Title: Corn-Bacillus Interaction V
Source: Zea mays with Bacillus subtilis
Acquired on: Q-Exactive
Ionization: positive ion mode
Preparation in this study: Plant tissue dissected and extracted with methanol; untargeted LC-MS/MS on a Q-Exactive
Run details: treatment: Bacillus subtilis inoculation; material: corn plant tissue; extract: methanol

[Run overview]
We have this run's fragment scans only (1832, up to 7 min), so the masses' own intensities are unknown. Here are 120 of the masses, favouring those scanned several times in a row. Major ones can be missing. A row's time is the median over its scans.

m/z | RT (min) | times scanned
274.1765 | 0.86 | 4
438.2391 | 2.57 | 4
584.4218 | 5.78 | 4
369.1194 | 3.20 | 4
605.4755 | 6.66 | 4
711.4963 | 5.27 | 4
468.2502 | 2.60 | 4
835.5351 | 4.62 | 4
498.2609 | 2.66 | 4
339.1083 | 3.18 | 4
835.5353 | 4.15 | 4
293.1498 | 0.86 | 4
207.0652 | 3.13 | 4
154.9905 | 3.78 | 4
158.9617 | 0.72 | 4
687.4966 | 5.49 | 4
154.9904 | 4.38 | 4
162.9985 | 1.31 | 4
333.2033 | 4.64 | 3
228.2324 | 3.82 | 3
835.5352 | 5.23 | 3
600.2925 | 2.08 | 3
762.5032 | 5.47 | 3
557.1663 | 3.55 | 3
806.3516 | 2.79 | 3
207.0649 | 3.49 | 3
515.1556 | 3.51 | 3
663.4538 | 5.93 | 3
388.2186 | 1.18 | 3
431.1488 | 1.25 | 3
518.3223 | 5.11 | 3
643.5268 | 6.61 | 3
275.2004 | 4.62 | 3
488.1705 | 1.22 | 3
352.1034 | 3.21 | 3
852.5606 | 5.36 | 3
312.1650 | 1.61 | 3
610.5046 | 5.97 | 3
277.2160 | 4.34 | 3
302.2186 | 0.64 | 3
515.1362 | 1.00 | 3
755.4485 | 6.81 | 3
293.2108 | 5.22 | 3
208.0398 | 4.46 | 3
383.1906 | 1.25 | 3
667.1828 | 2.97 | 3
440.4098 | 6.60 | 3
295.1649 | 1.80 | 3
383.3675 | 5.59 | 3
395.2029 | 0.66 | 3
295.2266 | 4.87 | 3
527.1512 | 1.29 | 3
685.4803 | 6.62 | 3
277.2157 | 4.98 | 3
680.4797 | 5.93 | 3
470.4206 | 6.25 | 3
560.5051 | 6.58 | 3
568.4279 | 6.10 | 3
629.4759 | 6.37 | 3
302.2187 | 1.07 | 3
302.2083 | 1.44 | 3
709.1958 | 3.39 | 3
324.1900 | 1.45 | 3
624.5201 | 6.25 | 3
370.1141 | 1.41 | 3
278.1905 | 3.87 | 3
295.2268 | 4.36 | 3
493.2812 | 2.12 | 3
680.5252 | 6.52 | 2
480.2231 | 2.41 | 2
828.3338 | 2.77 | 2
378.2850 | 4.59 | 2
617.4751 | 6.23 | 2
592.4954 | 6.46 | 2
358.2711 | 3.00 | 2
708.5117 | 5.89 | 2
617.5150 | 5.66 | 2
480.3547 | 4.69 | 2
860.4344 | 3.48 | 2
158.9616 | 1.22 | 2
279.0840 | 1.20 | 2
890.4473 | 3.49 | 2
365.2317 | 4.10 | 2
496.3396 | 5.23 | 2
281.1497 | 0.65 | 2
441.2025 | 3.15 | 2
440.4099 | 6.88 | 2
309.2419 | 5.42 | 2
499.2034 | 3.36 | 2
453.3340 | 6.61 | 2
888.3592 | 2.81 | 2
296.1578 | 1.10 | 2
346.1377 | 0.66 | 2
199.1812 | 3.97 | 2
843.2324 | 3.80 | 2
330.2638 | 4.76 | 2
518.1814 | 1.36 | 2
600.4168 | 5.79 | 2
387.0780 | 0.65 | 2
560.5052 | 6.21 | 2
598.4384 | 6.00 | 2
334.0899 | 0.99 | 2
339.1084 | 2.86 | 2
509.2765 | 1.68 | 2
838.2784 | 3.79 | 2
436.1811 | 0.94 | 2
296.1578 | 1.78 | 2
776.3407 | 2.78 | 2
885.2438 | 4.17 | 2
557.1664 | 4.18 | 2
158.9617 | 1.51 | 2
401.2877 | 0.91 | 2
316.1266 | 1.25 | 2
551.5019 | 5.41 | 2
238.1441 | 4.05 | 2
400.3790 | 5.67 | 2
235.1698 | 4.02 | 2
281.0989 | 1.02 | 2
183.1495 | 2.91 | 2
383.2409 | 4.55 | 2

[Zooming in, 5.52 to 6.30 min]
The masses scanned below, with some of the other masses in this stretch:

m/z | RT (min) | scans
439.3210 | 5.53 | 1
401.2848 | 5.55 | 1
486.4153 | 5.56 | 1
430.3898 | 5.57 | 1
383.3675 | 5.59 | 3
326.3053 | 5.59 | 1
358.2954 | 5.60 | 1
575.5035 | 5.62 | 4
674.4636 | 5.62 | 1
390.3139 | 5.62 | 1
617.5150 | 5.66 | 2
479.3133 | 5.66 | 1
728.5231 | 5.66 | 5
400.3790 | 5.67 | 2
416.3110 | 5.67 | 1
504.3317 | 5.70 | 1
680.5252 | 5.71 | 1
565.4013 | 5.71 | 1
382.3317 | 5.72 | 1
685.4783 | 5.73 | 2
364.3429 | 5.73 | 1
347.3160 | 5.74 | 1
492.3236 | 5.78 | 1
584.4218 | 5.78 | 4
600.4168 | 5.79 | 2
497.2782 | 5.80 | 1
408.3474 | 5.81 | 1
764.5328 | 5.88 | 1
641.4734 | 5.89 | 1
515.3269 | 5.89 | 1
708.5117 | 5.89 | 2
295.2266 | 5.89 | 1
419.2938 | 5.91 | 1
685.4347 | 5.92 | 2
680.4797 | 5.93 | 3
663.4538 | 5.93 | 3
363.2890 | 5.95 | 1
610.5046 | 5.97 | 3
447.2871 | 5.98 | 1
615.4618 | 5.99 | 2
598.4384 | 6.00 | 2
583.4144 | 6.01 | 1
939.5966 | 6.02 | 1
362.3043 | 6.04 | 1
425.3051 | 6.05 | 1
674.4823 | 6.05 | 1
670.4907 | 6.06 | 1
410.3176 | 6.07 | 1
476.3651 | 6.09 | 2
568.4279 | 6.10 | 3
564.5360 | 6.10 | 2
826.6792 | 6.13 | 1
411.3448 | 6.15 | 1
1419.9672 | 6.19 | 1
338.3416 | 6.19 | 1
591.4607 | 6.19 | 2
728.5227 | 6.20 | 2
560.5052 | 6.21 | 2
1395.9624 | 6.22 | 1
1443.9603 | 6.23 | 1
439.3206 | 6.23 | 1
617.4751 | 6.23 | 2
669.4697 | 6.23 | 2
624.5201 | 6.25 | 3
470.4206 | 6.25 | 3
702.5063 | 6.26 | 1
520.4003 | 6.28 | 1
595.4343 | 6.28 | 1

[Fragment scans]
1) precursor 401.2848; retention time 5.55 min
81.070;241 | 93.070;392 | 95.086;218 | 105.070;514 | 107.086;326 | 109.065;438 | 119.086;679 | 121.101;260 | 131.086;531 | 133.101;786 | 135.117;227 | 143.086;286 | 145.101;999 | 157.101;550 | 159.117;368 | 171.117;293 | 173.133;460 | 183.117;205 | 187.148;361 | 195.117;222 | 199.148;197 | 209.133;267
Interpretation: Ion formula probably C20H42NaO6+. Another ion of the same compound would help confirm this.
Fragment ions:
- m/z 199.148 C15H19+
- m/z 187.148 C14H19+
- m/z 173.133 C13H17+
- m/z 171.117 C13H15+
- m/z 159.117 C12H15+
- m/z 157.101 C12H13+
- m/z 145.101 C11H13+
- m/z 143.086 C11H11+
- m/z 135.117 C10H15+
- m/z 133.101 C10H13+
- m/z 131.086 C10H11+
- m/z 121.101 C9H13+
- m/z 119.086 C9H11+
- m/z 109.065 C7H9O+
- m/z 107.086 C8H11+
- m/z 105.070 C8H9+
- m/z 95.086 C7H11+
- m/z 93.070 C7H9+
- m/z 81.070 C6H9+

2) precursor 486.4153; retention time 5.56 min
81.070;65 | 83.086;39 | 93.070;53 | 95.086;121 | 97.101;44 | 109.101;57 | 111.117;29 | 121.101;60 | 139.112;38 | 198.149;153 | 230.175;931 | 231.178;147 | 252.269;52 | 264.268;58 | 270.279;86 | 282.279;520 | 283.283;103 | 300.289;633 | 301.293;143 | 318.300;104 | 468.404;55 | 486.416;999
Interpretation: Tentatively the lipid Cer 28:1;O4 (C28H55NO5, [M+H]+).
Fragment ions:
- m/z 486.416 C28H56NO5+ precursor
- m/z 468.404 C28H54NO4+ (H2O lost)
- m/z 318.300 C18H40NO3+ (C10H16O2 lost)
- m/z 300.289 C18H38NO2+ (C10H18O3 lost)
- m/z 282.279 C18H36NO+
- m/z 270.279 C17H36NO+
- m/z 264.268 C18H34N+
- m/z 252.269 C17H34N+
- m/z 230.175 C12H24NO3+
- m/z 198.149 C11H20NO2+
- m/z 139.112 C9H15O+
- m/z 121.101 C9H13+
- m/z 109.101 C8H13+
- m/z 97.101 C7H13+
- m/z 95.086 C7H11+
- m/z 93.070 C7H9+
- m/z 83.086 C6H11+
- m/z 81.070 C6H9+

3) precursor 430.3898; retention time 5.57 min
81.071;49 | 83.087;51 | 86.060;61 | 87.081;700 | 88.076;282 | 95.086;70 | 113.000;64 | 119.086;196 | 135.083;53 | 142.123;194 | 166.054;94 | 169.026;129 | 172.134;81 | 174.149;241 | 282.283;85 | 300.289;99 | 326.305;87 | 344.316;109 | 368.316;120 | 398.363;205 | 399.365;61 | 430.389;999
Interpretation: Ion formula probably C25H52NO4+.
Fragment ions:
- m/z 430.389 C25H52NO4+ precursor
- m/z 398.363 C24H48NO3+ (CH4O lost)
- m/z 368.316 C22H42NO3+
- m/z 344.316 C20H42NO3+ (C5H10O lost)
- m/z 326.305 C20H40NO2+ (C5H12O2 lost)
- m/z 300.289 C18H38NO2+ (C7H14O2 lost)
- m/z 174.149 C9H20NO2+
- m/z 172.134 C9H18NO2+
- m/z 142.123 C8H16NO+
- m/z 119.086 C9H11+
- m/z 95.086 C7H11+
- m/z 88.076 C4H10NO+
- m/z 87.081 C5H11O+
- m/z 86.060 C4H8NO+
- m/z 83.087 C6H11+
- m/z 81.071 C6H9+

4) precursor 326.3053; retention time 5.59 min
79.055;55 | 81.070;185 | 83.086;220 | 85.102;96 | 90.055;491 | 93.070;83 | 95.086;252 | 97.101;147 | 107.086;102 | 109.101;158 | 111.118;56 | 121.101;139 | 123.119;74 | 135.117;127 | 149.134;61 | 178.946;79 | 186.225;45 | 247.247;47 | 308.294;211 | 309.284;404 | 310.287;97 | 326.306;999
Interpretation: Tentatively the lipid NAE 18:1 (C20H39NO2, [M+H]+).
Fragment ions:
- m/z 326.306 C20H40NO2+ precursor
- m/z 308.294 C20H38NO+ (H2O lost)
- m/z 135.117 C10H15+
- m/z 121.101 C9H13+
- m/z 109.101 C8H13+
- m/z 107.086 C8H11+
- m/z 97.101 C7H13+
- m/z 95.086 C7H11+
- m/z 93.070 C7H9+
- m/z 90.055 C3H8NO2+
- m/z 85.102 C6H13+
- m/z 83.086 C6H11+
- m/z 81.070 C6H9+
- m/z 79.055 C6H7+

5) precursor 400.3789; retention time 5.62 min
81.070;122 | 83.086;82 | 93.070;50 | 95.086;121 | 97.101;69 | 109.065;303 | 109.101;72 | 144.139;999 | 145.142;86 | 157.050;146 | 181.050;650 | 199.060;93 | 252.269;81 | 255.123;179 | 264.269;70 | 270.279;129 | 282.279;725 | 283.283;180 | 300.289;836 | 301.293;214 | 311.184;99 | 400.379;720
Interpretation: Likely formula C24H49NO3 ([M+H]+, ion C24H50NO3+).
Fragment ions:
- m/z 400.379 C24H50NO3+ precursor
- m/z 300.289 C18H38NO2+ (C6H12O lost)
- m/z 282.279 C18H36NO+ (C6H14O2 lost)
- m/z 270.279 C17H36NO+ (C7H14O2 lost)
- m/z 252.269 C17H34N+ (C7H16O3 lost)
- m/z 144.139 C8H18NO+
- m/z 109.101 C8H13+
- m/z 109.065 C7H9O+
- m/z 97.101 C7H13+
- m/z 95.086 C7H11+
- m/z 93.070 C7H9+
- m/z 83.086 C6H11+
- m/z 81.070 C6H9+

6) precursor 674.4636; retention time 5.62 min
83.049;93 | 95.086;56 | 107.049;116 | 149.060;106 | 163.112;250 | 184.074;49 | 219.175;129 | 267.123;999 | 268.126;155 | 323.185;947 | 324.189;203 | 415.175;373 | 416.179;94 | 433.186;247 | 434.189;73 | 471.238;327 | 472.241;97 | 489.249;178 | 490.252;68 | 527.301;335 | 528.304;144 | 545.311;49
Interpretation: Likely CC(C)(C)c1cc(CCC(=O)OCC(CO)(CO)COC(=O)CCc2cc(C(C)(C)C)c(O)c(C(C)(C)C)c2)cc(C(C)(C)C)c1O (C39H60O8, [M+NH4]+).
Fragment ions:
- m/z 545.311 C31H45O8+ (C8H19N lost)
- m/z 489.249 C27H37O8+ (C12H27N lost)
- m/z 433.186 C23H29O8+
- m/z 323.185 C18H27O5+
- m/z 267.123 C14H19O5+
- m/z 219.175 C15H23O+ from *Cc1cc(C(C)(C)C)c(O)c(C(C)(C)C)c1
- m/z 163.112 C11H15O+
- m/z 149.060 C9H9O2+
- m/z 107.049 C7H7O+ hydroxybenzyl
- m/z 95.086 C7H11+
- m/z 83.049 C5H7O+
Ranked candidates for C39H60O8 [M+NH4]+:
- 0.75 CC(C)(C)c1cc(CCC(=O)OCC(CO)(CO)COC(=O)CCc2cc(C(C)(C)C)c(O)c(C(C)(C)C)c2)cc(C(C)(C)C)c1O
- 0.25 not listed

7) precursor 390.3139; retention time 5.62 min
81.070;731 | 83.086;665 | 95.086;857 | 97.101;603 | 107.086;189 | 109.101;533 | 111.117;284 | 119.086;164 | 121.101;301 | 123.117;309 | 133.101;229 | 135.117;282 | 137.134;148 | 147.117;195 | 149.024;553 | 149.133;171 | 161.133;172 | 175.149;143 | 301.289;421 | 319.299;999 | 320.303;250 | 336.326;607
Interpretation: Small ions: 161.133 C12H17+, 149.133 C11H17+, 147.117 C11H15+, 135.117 C10H15+, 133.101 C10H13+, 123.117 C9H15+, 121.101 C9H13+, 119.086 C9H11+, 111.117 C8H15+, 109.101 C8H13+, 107.086 C8H11+, 97.101 C7H13+, 95.086 C7H11+, 83.086 C6H11+, 81.070 C6H9+.

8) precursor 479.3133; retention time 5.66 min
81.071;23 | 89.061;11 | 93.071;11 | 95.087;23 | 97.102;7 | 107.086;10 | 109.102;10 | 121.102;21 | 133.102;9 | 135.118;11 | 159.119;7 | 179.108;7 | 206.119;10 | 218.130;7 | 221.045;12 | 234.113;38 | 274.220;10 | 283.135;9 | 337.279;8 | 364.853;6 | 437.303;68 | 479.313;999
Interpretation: Ion formula probably C29H44NaO4+. Another ion of the same compound would help confirm this.
Fragment ions:
- m/z 479.313 C29H44NaO4+ precursor
- m/z 437.303 C27H42NaO3+ (C2H2O lost)
- m/z 283.135 C18H19O3+
- m/z 218.130 C14H18O2+•
- m/z 135.118 C10H15+
- m/z 133.102 C10H13+
- m/z 121.102 C9H13+
- m/z 109.102 C8H13+
- m/z 107.086 C8H11+
- m/z 97.102 C7H13+
- m/z 95.087 C7H11+
- m/z 93.071 C7H9+
- m/z 81.071 C6H9+

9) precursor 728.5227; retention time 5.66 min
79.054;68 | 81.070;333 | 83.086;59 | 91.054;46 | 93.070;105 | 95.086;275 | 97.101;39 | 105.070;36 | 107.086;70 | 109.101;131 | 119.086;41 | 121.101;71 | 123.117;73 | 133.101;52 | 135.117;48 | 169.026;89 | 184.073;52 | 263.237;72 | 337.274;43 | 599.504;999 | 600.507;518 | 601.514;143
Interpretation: [M+NH4]+ of C40H71O8P; probably CCCCCC=CCC=CCCCCCCCC(=O)OCC(COP(=O)(O)OC)OC(=O)CCCCCCCC=CCC=CCCCCC or a near isomer.
Fragment ions:
- m/z 599.504 C39H67O4+
- m/z 337.274 C21H37O3+
- m/z 263.237 C18H31O+
- m/z 184.073 C5H15NO4P+
- m/z 169.026 C4H10O5P+
- m/z 135.117 C10H15+
- m/z 133.101 C10H13+
- m/z 123.117 C9H15+
- m/z 121.101 C9H13+
- m/z 119.086 C9H11+
- m/z 109.101 C8H13+
- m/z 107.086 C8H11+
- m/z 95.086 C7H11+
- m/z 93.070 C7H9+
- m/z 91.054 C7H7+
- m/z 83.086 C6H11+
- m/z 81.070 C6H9+
- m/z 79.054 C6H7+

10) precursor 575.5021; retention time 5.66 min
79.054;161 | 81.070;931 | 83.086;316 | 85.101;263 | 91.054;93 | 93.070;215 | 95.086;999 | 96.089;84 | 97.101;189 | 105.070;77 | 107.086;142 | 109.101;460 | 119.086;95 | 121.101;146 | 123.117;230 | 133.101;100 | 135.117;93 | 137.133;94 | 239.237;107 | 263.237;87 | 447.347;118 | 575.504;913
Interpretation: Ranked ion formulas (unconfirmed): C37H67O4+, score 0.63. Under C37H67O4+: fragments: 447.347 C28H47O4+, 263.237 C18H31O+, 239.237 C16H31O+, 137.133 C10H17+, 135.117 C10H15+, 133.101 C10H13+, 123.117 C9H15+, 121.101 C9H13+, 119.086 C9H11+, 109.101 C8H13+, 107.086 C8H11+, 105.070 C8H9+, 97.101 C7H13+, 95.086 C7H11+, 93.070 C7H9+, 91.054 C7H7+, 85.101 C6H13+, 83.086 C6H11+, 81.070 C6H9+, 79.054 C6H7+.

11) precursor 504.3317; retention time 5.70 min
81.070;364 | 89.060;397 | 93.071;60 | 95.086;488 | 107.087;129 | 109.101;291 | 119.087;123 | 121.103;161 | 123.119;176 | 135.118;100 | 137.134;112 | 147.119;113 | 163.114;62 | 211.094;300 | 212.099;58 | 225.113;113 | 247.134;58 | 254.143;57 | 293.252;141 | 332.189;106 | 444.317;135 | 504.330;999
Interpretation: Ion formula probably C27H47NNaO6+. This scan alone may not settle the call.
Fragment ions:
- m/z 504.330 C27H47NNaO6+ precursor
- m/z 247.134 C15H19O3+
- m/z 225.113 C12H17O4+
- m/z 211.094 C9H16NaO4+
- m/z 109.101 C8H13+
- m/z 107.087 C8H11+
- m/z 95.086 C7H11+
- m/z 93.071 C7H9+
- m/z 81.070 C6H9+

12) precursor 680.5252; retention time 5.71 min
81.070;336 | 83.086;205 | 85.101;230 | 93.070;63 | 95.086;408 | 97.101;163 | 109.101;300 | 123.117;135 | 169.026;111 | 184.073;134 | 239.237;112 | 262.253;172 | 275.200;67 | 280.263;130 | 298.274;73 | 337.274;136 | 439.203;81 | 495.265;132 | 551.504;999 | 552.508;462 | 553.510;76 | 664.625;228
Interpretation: Tentatively CCCCCCCCCCCCCCCC(=O)OCC(COP(=O)(O)OC)OC(=O)CCCCCCCCCCCCCCC or a related isomer (C36H71O8P, [M+NH4]+).
Fragment ions:
- m/z 551.504 C35H67O4+
- m/z 337.274 C21H37O3+
- m/z 298.274 C18H36NO2+
- m/z 280.263 C18H34NO+
- m/z 275.200 C18H27O2+
- m/z 262.253 C18H32N+
- m/z 239.237 C16H31O+
- m/z 184.073 C5H15NO4P+
- m/z 169.026 C4H10O5P+
- m/z 123.117 C9H15+
- m/z 109.101 C8H13+
- m/z 97.101 C7H13+
- m/z 95.086 C7H11+
- m/z 93.070 C7H9+
- m/z 85.101 C6H13+
- m/z 83.086 C6H11+
- m/z 81.070 C6H9+

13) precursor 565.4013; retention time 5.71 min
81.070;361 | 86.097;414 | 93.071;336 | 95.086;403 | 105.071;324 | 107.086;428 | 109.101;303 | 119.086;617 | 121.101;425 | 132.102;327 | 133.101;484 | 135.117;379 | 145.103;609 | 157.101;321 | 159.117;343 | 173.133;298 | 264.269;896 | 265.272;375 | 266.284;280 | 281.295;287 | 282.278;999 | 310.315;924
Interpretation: Small ions: 173.133 C13H17+, 159.117 C12H15+, 157.101 C12H13+, 135.117 C10H15+, 133.101 C10H13+, 121.101 C9H13+, 119.086 C9H11+, 109.101 C8H13+, 107.086 C8H11+, 95.086 C7H11+, 93.071 C7H9+, 86.097 C5H12N+, 81.070 C6H9+. Possible markers: 86.097 (leucine or isoleucine immonium).

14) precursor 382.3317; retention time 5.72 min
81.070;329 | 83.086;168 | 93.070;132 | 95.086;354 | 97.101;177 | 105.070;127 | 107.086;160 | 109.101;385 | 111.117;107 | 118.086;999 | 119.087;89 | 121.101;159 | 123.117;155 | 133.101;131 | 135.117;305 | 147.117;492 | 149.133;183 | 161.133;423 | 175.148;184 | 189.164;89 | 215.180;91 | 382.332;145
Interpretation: Likely formula C23H43NO3 ([M+H]+, ion C23H44NO3+).
Fragment ions:
- m/z 382.332 C23H44NO3+ precursor
- m/z 189.164 C14H21+
- m/z 175.148 C13H19+
- m/z 161.133 C12H17+
- m/z 149.133 C11H17+
- m/z 147.117 C11H15+
- m/z 135.117 C10H15+
- m/z 133.101 C10H13+
- m/z 123.117 C9H15+
- m/z 121.101 C9H13+
- m/z 118.086 C5H12NO2+
- m/z 111.117 C8H15+
- m/z 109.101 C8H13+
- m/z 107.086 C8H11+
- m/z 105.070 C8H9+
- m/z 97.101 C7H13+
- m/z 95.086 C7H11+
- m/z 93.070 C7H9+
- m/z 83.086 C6H11+
- m/z 81.070 C6H9+

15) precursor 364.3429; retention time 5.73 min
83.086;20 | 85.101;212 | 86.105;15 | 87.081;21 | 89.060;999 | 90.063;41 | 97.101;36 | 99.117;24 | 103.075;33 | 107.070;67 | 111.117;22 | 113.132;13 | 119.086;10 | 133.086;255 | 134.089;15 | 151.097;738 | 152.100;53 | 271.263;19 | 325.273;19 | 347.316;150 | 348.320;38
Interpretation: Tentatively 2-[2-(2-tetradecoxyethoxy)ethoxy]ethanol, CCCCCCCCCCCCCCOCCOCCOCCO or a related isomer (C20H42O4, [M+NH4]+).
Fragment ions:
- m/z 347.316 C20H43O4+ (NH3 lost)
- m/z 151.097 C6H15O4+
- m/z 107.070 C4H11O3+
- m/z 85.101 C6H13+

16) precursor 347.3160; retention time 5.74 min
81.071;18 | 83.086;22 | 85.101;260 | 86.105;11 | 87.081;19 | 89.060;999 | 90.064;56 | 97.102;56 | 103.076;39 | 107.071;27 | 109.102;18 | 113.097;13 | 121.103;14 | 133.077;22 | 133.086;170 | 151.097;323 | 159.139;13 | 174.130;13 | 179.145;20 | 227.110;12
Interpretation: Comes out with scan 15, and together they fit one molecule, C20H42O4, as [M+NH4]+ there and [M+H]+ here. [M+H]+ of C20H42O4; probably 2-[2-(2-tetradecoxyethoxy)ethoxy]ethanol, CCCCCCCCCCCCCCOCCOCCOCCO or a near isomer.
Fragment ions:
- m/z 151.097 C6H15O4+ (C14H28 lost)
- m/z 97.102 C7H13+
- m/z 85.101 C6H13+

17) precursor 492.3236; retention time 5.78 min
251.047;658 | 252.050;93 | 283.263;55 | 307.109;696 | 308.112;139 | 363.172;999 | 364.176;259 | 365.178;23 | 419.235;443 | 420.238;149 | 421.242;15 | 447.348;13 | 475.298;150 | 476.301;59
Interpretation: [M+NH4]+ of C28H43O4P; best candidate, uncertain: bis(2,4-ditert-butylphenyl) hydrogen phosphate, CC(C)(C)c1ccc(OP(=O)(O)Oc2ccc(C(C)(C)C)cc2C(C)(C)C)c(C(C)(C)C)c1.
Fragment ions:
- m/z 475.298 C28H44O4P+ (NH3 lost)
- m/z 419.235 C24H36O4P+ (C4H11N lost)
- m/z 363.172 C20H28O4P+ (C8H19N lost)
- m/z 307.109 C16H20O4P+ (C12H27N lost)
- m/z 251.047 C12H12O4P+
Ranked candidates for C28H43O4P [M+NH4]+:
- 0.64 bis(2,4-ditert-butylphenyl) hydrogen phosphate, CC(C)(C)c1ccc(OP(=O)(O)Oc2ccc(C(C)(C)C)cc2C(C)(C)C)c(C(C)(C)C)c1
- 0.04 bis(2,6-ditert-butylphenyl) hydrogen phosphate, CC(C)(C)c1cccc(C(C)(C)C)c1OP(=O)(O)Oc1c(C(C)(C)C)cccc1C(C)(C)C
- 0.03 bis(3,5-ditert-butylphenyl) hydrogen phosphate, CC(C)(C)c1cc(OP(=O)(O)Oc2cc(C(C)(C)C)cc(C(C)(C)C)c2)cc(C(C)(C)C)c1
- 0.29 not listed

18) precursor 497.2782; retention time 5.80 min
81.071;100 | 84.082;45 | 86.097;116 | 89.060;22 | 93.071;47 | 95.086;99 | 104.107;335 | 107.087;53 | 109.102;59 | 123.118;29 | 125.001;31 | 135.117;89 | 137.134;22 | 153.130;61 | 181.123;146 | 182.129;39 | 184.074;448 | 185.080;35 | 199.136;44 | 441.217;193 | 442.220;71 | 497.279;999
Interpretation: Comes out with scan 17, and the two masses fit one molecule, C28H43O4P, as [M+NH4]+ there and [M+Na]+ here. From this scan alone: Losses from the precursor: C4H8 to 441.217. Small ions: 135.117 C10H15+, 123.118 C9H15+, 104.107 C5H14NO+, 95.086 C7H11+, 93.071 C7H9+, 86.097 C5H12N+, 84.082 C5H10N+, 81.071 C6H9+. Possible markers: 104.107 (choline).

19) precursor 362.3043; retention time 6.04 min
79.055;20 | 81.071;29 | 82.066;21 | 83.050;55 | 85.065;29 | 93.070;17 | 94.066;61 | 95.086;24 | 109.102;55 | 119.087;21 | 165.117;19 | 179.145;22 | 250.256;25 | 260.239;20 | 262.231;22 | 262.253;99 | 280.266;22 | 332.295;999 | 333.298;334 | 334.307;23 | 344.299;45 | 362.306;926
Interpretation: Ion formula probably C23H40NO2+.
Fragment ions:
- m/z 362.306 C23H40NO2+ precursor
- m/z 332.295 C22H38NO+ (CH2O lost)
- m/z 262.253 C18H32N+ (C5H8O2 lost)
- m/z 94.066 C6H8N+
- m/z 83.050 C5H7O+

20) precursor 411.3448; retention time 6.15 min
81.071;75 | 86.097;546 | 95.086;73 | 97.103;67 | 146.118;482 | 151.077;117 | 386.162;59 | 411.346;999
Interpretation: Small ions: 95.086 C7H11+, 86.097 C5H12N+, 81.071 C6H9+. Possible markers: 86.097 (leucine or isoleucine immonium).

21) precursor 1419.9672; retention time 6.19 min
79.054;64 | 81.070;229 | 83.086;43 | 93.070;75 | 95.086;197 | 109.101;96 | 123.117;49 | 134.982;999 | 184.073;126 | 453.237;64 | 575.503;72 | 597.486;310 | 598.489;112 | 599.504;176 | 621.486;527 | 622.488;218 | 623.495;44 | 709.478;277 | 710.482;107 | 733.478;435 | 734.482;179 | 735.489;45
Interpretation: Small ions: 109.101 C8H13+, 95.086 C7H11+, 93.070 C7H9+, 81.070 C6H9+, 79.054 C6H7+.

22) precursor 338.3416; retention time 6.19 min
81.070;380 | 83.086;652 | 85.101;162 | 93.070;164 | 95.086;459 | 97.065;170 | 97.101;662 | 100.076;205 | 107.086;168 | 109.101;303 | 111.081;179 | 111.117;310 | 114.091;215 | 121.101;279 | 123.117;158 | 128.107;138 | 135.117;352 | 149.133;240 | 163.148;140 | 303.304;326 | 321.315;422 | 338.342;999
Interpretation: Likely formula C22H43NO ([M+H]+, ion C22H44NO+).
Fragment ions:
- m/z 338.342 C22H44NO+ precursor
- m/z 321.315 C22H41O+ (NH3 lost)
- m/z 303.304 C22H39+ (H2O + NH3 lost)
- m/z 163.148 C12H19+
- m/z 149.133 C11H17+
- m/z 135.117 C10H15+
- m/z 128.107 C7H14NO+
- m/z 123.117 C9H15+
- m/z 121.101 C9H13+
- m/z 114.091 C6H12NO+
- m/z 111.117 C8H15+
- m/z 111.081 C7H11O+
- m/z 109.101 C8H13+
- m/z 107.086 C8H11+
- m/z 100.076 C5H10NO+
- m/z 97.101 C7H13+
- m/z 97.065 C6H9O+
- m/z 95.086 C7H11+
- m/z 93.070 C7H9+
- m/z 85.101 C6H13+
- m/z 83.086 C6H11+
- m/z 81.070 C6H9+

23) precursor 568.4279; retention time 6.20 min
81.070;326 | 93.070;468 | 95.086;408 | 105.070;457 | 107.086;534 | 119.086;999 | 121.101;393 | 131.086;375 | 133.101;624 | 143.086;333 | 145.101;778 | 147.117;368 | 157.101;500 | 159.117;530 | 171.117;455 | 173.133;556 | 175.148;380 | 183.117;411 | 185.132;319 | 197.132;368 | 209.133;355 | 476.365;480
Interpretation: Ranked ion formulas (unconfirmed): C36H59NO2P+, score 0.08. Small ions: 173.133 C13H17+, 171.117 C13H15+, 159.117 C12H15+, 157.101 C12H13+, 147.117 C11H15+, 145.101 C11H13+, 143.086 C11H11+, 133.101 C10H13+, 131.086 C10H11+, 121.101 C9H13+, 119.086 C9H11+, 107.086 C8H11+, 105.070 C8H9+, 95.086 C7H11+, 93.070 C7H9+, 81.070 C6H9+.

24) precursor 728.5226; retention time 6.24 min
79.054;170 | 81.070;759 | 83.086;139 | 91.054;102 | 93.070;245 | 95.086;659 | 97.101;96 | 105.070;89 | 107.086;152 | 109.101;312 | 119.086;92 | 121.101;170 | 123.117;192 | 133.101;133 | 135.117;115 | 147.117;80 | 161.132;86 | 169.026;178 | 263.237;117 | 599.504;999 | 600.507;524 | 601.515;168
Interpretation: Ion formula probably C40H75NO8P+.
Fragment ions:
- m/z 599.504 C39H67O4+
- m/z 263.237 C18H31O+
- m/z 169.026 C4H10O5P+
- m/z 161.132 C12H17+
- m/z 147.117 C11H15+
- m/z 135.117 C10H15+
- m/z 133.101 C10H13+
- m/z 123.117 C9H15+
- m/z 121.101 C9H13+
- m/z 119.086 C9H11+
- m/z 109.101 C8H13+
- m/z 107.086 C8H11+
- m/z 105.070 C8H9+
- m/z 97.101 C7H13+
- m/z 95.086 C7H11+
- m/z 93.070 C7H9+
- m/z 91.054 C7H7+
- m/z 83.086 C6H11+
- m/z 81.070 C6H9+
- m/z 79.054 C6H7+

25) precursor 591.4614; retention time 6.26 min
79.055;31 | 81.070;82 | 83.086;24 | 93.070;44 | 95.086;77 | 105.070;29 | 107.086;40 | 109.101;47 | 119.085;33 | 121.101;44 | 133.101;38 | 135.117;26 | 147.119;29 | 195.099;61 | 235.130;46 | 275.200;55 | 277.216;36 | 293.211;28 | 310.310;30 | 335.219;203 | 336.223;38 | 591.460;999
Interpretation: Ion formula probably C34H64NaO6+.
Fragment ions:
- m/z 591.460 C34H64NaO6+ precursor
- m/z 335.219 C18H32NaO4+
- m/z 235.130 C12H20NaO3+
- m/z 195.099 C9H16NaO3+
- m/z 135.117 C10H15+
- m/z 133.101 C10H13+
- m/z 121.101 C9H13+
- m/z 119.085 C9H11+
- m/z 109.101 C8H13+
- m/z 107.086 C8H11+
- m/z 105.070 C8H9+
- m/z 95.086 C7H11+
- m/z 93.070 C7H9+
- m/z 83.086 C6H11+
- m/z 81.070 C6H9+
- m/z 79.055 C6H7+

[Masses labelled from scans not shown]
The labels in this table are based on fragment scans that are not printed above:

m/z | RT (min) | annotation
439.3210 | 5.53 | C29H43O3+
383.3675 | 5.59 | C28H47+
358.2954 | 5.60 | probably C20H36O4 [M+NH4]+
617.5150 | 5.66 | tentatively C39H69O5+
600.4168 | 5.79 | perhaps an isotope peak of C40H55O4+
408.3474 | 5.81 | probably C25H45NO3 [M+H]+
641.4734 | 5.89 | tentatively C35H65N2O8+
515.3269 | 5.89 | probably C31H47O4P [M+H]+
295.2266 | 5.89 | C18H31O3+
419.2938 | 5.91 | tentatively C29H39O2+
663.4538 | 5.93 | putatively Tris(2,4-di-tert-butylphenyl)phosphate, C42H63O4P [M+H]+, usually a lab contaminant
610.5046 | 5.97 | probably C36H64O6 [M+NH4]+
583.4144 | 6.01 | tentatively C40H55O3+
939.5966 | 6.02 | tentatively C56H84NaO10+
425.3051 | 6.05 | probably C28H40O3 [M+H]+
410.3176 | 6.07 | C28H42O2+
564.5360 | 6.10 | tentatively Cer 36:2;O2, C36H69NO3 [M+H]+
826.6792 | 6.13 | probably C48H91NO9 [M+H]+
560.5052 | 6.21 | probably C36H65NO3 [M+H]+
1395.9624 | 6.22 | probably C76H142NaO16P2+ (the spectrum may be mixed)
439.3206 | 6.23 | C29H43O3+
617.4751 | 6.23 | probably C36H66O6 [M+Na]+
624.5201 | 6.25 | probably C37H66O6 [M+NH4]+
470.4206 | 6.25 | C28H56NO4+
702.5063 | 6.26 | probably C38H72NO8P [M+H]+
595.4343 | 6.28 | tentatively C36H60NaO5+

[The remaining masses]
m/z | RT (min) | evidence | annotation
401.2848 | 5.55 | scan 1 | tentatively C20H42NaO6+
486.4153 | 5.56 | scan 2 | tentatively Cer 28:1;O4, C28H55NO5 [M+H]+
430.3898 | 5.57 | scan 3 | tentatively C25H52NO4+
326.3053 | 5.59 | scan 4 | tentatively NAE 18:1, C20H39NO2 [M+H]+
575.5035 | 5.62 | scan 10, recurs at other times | unlabelled (perhaps background, or a peak's tail)
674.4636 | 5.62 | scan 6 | likely CC(C)(C)c1cc(CCC(=O)OCC(CO)(CO)COC(=O)CCc2cc(C(C)(C)C)c(O)c(C(C)(C)C)c2)cc(C(C)(C)C)c1O, C39H60O8 [M+NH4]+, usually a lab contaminant
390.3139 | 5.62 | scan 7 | unlabelled
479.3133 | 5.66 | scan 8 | tentatively C29H44NaO4+
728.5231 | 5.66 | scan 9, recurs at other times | likely CCCCCC=CCC=CCCCCCCCC(=O)OCC(COP(=O)(O)OC)OC(=O)CCCCCCCC=CCC=CCCCCC or an isomer, C40H71O8P [M+NH4]+ (perhaps background, or a peak's tail)
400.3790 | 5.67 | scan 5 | probably C24H49NO3 [M+H]+
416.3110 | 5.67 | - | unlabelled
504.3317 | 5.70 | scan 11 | tentatively C27H47NNaO6+
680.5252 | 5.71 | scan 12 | tentatively CCCCCCCCCCCCCCCC(=O)OCC(COP(=O)(O)OC)OC(=O)CCCCCCCCCCCCCCC or an isomer, C36H71O8P [M+NH4]+
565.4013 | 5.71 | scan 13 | unlabelled
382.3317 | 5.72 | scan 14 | probably C23H43NO3 [M+H]+
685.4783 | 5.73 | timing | probably [M+Na]+ of the molecule that gives 680.5252 (C36H71O8P)
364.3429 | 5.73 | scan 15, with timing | probably [M+NH4]+ of the molecule that gives 347.3160 (likely 2-[2-(2-tetradecoxyethoxy)ethoxy]ethanol or an isomer), usually a lab contaminant
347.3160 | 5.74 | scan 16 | likely 2-[2-(2-tetradecoxyethoxy)ethoxy]ethanol or an isomer, C20H42O4 [M+H]+, usually a lab contaminant
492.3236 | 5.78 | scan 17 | tentatively bis(2,4-ditert-butylphenyl) hydrogen phosphate, C28H43O4P [M+NH4]+, usually a lab contaminant
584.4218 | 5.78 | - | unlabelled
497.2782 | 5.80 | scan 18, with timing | probably [M+Na]+ of the molecule that gives 492.3236 (C28H43O4P), usually a lab contaminant
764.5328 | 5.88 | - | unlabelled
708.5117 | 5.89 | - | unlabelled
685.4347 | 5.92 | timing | probably [M+Na]+ of the molecule that gives 663.4538 (putatively Tris(2,4-di-tert-butylphenyl)phosphate), usually a lab contaminant
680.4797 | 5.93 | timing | probably [M+NH4]+ of the molecule that gives 663.4538 (putatively Tris(2,4-di-tert-butylphenyl)phosphate), usually a lab contaminant
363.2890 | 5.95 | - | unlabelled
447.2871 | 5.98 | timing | probably [M+Na]+ of the molecule that gives 425.3051 (C28H40O3)
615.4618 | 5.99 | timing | probably [M+Na]+ of the molecule that gives 610.5046 (C36H64O6)
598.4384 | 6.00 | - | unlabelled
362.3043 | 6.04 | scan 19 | tentatively C23H40NO2+
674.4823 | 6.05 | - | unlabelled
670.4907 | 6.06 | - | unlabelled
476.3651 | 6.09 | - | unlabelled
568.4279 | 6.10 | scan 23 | unlabelled
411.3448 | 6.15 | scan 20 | unlabelled
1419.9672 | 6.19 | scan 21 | unlabelled
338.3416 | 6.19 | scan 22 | probably C22H43NO [M+H]+
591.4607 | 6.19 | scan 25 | tentatively C34H64NaO6+
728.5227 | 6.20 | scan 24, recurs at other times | tentatively C40H75NO8P+ (perhaps background, or a peak's tail)
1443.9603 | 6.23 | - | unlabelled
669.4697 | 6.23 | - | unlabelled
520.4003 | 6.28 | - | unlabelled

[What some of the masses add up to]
- At 5.71 min, 2 masses probably come from one molecule, tentatively CCCCCCCCCCCCCCCC(=O)OCC(COP(=O)(O)OC)OC(=O)CCCCCCCCCCCCCCC or an isomer (C36H71O8P): 680.5252 [M+NH4]+ and 685.4783 [M+Na]+.
- At 5.74 min, 2 masses probably come from one molecule, likely 2-[2-(2-tetradecoxyethoxy)ethoxy]ethanol or an isomer (C20H42O4), usually a lab contaminant: 347.3160 [M+H]+ and 364.3429 [M+NH4]+.
- At 5.78 min, 2 masses probably come from one molecule, tentatively bis(2,4-ditert-butylphenyl) hydrogen phosphate (C28H43O4P), usually a lab contaminant: 492.3236 [M+NH4]+ and 497.2782 [M+Na]+.
- At 5.93 min, 3 masses probably come from one molecule, putatively Tris(2,4-di-tert-butylphenyl)phosphate (C42H63O4P), usually a lab contaminant: 663.4538 [M+H]+, 685.4347 [M+Na]+ and 680.4797 [M+NH4]+.
- At 5.97 min, 2 masses probably come from one molecule, C36H64O6: 610.5046 [M+NH4]+ and 615.4618 [M+Na]+.
- At 6.05 min, 2 masses probably come from one molecule, C28H40O3: 425.3051 [M+H]+ and 447.2871 [M+Na]+.